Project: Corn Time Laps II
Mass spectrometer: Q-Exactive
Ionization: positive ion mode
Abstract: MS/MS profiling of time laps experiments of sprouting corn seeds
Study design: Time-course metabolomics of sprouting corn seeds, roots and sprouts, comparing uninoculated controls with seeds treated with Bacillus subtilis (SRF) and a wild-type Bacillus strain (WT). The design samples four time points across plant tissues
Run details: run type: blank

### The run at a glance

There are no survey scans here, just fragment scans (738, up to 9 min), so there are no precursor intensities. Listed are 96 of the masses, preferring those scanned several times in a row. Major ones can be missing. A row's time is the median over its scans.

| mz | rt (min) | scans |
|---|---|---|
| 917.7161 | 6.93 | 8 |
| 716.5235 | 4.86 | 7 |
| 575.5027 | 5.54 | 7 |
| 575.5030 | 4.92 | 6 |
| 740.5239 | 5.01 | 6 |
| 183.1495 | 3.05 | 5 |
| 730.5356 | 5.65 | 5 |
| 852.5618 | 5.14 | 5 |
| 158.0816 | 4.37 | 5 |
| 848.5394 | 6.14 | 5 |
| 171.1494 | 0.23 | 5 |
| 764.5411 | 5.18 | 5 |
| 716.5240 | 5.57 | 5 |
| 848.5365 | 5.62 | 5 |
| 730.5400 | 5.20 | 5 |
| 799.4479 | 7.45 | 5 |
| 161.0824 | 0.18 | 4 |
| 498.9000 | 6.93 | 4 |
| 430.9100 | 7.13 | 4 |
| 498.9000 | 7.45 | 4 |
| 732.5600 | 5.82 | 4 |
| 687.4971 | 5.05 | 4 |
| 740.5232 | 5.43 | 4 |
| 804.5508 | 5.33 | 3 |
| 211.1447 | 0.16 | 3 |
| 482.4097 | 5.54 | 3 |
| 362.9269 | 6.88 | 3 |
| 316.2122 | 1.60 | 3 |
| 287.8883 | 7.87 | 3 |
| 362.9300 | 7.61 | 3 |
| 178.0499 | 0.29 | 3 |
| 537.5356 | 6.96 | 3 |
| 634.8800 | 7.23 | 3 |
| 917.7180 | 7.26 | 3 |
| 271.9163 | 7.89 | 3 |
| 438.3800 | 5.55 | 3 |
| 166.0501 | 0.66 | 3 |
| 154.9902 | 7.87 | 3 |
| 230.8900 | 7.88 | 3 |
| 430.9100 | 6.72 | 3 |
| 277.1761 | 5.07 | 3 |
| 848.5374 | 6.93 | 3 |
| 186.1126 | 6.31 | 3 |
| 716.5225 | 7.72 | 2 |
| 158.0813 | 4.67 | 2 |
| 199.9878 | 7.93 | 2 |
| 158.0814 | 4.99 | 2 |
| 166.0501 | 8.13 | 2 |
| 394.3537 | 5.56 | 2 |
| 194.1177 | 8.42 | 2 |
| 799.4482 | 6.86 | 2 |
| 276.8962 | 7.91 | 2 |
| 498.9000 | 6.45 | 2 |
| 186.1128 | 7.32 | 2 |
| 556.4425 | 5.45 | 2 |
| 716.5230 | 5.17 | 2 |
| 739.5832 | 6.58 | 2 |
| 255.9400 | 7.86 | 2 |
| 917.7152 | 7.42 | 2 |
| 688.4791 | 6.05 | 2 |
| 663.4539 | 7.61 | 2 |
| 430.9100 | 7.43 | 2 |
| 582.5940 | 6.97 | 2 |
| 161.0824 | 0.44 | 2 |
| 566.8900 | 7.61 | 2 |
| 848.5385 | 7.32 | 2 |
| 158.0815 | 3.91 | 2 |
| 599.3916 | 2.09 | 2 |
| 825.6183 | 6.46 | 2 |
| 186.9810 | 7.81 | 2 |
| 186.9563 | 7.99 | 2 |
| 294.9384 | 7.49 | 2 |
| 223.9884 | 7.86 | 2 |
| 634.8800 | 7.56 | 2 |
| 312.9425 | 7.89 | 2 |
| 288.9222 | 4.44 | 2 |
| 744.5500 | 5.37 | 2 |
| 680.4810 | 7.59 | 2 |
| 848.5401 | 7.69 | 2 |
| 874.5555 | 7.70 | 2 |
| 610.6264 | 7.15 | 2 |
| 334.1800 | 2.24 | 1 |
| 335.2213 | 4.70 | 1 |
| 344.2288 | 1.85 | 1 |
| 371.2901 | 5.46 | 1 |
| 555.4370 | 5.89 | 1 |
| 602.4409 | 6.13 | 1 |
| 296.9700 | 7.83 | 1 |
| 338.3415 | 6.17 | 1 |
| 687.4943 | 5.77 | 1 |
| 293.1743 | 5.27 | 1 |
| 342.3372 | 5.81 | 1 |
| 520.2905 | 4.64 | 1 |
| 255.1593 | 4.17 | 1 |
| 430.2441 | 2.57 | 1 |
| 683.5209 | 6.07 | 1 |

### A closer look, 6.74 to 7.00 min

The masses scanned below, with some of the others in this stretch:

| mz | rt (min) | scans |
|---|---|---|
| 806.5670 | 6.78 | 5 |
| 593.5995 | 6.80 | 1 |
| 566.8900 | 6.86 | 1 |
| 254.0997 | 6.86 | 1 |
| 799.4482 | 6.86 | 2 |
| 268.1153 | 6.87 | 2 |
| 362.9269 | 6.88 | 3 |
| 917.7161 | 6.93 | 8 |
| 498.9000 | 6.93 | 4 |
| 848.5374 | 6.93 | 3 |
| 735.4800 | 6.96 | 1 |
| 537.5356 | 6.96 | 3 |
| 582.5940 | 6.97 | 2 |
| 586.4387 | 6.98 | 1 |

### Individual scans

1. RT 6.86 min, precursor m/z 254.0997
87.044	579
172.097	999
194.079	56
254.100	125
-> Tentatively 2-[acetyl(2-acetyloxyethyl)amino]ethyl acetate, CC(=O)OCCN(CCOC(C)=O)C(C)=O (C10H17NO5, [M+Na]+). Confidence 0.65. Class: Carboxylic acids and derivatives.
Annotated peaks:
- 87.044: C4H7O2+
- 172.097: C8H14NO3+ (loss of C2H3NaO2)
- 194.079: C8H13NNaO3+ (loss of C2H4O2)
- 254.100: precursor
Chance of each structure for C10H17NO5 [M+Na]+:
- 2-[acetyl(2-acetyloxyethyl)amino]ethyl acetate, CC(=O)OCCN(CCOC(C)=O)C(C)=O, p=65%
- none of these, p=35%

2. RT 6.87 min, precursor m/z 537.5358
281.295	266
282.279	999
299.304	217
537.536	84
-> Likely N-[2-(hexadecanoylamino)ethyl]hexadecanamide, CCCCCCCCCCCCCCCC(=O)NCCNC(=O)CCCCCCCCCCCCCCC or a close isomer (C34H68N2O2, [M+H]+). Confidence 0.73.
Annotated peaks:
- 281.295: C18H37N2+
- 282.279: C18H36NO+
- 299.304: C18H39N2O+
- 537.536: precursor

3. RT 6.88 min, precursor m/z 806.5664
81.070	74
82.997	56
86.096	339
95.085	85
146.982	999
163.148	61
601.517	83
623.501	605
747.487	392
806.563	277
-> Best ion formula, uncertain: C44H82NNaO8P+. Confidence 0.63.
Annotated peaks:
- 81.070: C6H9+
- 86.096: C5H12N+
- 95.085: C7H11+
- 146.982: C2H5NaO4P+
- 163.148: C12H19+
- 806.563: precursor

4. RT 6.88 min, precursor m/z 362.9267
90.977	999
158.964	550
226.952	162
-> Likely salt cluster ion. Confidence 0.94.

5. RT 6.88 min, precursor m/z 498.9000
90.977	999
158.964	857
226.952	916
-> Likely salt cluster ion. Confidence 0.96.

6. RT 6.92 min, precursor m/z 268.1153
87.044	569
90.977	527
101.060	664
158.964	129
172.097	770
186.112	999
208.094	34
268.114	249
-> Ion C11H19NNaO5+, likely [M+Na]+ of C11H19NO5; structure open. Confidence 0.79. Class: Carboxylic acids and derivatives. This ion alone may not settle the call.
Annotated peaks:
- 87.044: C4H7O2+
- 101.060: C5H9O2+
- 172.097: C8H14NO3+ (loss of C3H5NaO2)
- 186.112: C9H16NO3+ (loss of C2H3NaO2)
- 268.114: precursor

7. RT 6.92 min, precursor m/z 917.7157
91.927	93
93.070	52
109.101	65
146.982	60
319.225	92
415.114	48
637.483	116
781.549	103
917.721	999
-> Best ion formula, uncertain: C57H98NaO7+.
Annotated peaks:
- 93.070: C7H9+
- 109.101: C8H13+
- 917.721: precursor

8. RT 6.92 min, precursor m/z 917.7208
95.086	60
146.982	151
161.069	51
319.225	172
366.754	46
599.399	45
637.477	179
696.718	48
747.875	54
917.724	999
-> Best ion formula, uncertain: C57H98NaO7+. This scan alone may not settle the call.

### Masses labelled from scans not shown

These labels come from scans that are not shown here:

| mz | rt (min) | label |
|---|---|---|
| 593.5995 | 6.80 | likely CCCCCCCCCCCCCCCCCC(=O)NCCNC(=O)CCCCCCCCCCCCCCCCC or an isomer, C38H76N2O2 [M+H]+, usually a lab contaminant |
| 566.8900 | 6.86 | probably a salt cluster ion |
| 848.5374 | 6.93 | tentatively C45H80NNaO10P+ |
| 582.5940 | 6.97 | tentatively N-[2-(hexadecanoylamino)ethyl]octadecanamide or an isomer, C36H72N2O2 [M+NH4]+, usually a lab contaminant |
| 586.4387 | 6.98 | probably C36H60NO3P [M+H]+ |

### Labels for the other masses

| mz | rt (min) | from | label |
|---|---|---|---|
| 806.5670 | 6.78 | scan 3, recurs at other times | tentatively C44H82NNaO8P+ (perhaps background, or a peak's tail) |
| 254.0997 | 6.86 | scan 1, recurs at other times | tentatively 2-[acetyl(2-acetyloxyethyl)amino]ethyl acetate, C10H17NO5 [M+Na]+, usually a lab contaminant (perhaps background, or a peak's tail) |
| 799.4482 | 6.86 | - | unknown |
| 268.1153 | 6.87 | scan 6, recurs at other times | probably C11H19NO5 [M+Na]+ (perhaps background, or a peak's tail) |
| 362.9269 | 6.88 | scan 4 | probably a salt cluster ion |
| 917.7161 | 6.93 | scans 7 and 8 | tentatively C57H98NaO7+ |
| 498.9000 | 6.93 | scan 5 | probably a salt cluster ion |
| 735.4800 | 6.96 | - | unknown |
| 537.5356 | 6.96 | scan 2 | likely N-[2-(hexadecanoylamino)ethyl]hexadecanamide or an isomer, C34H68N2O2 [M+H]+, usually a lab contaminant |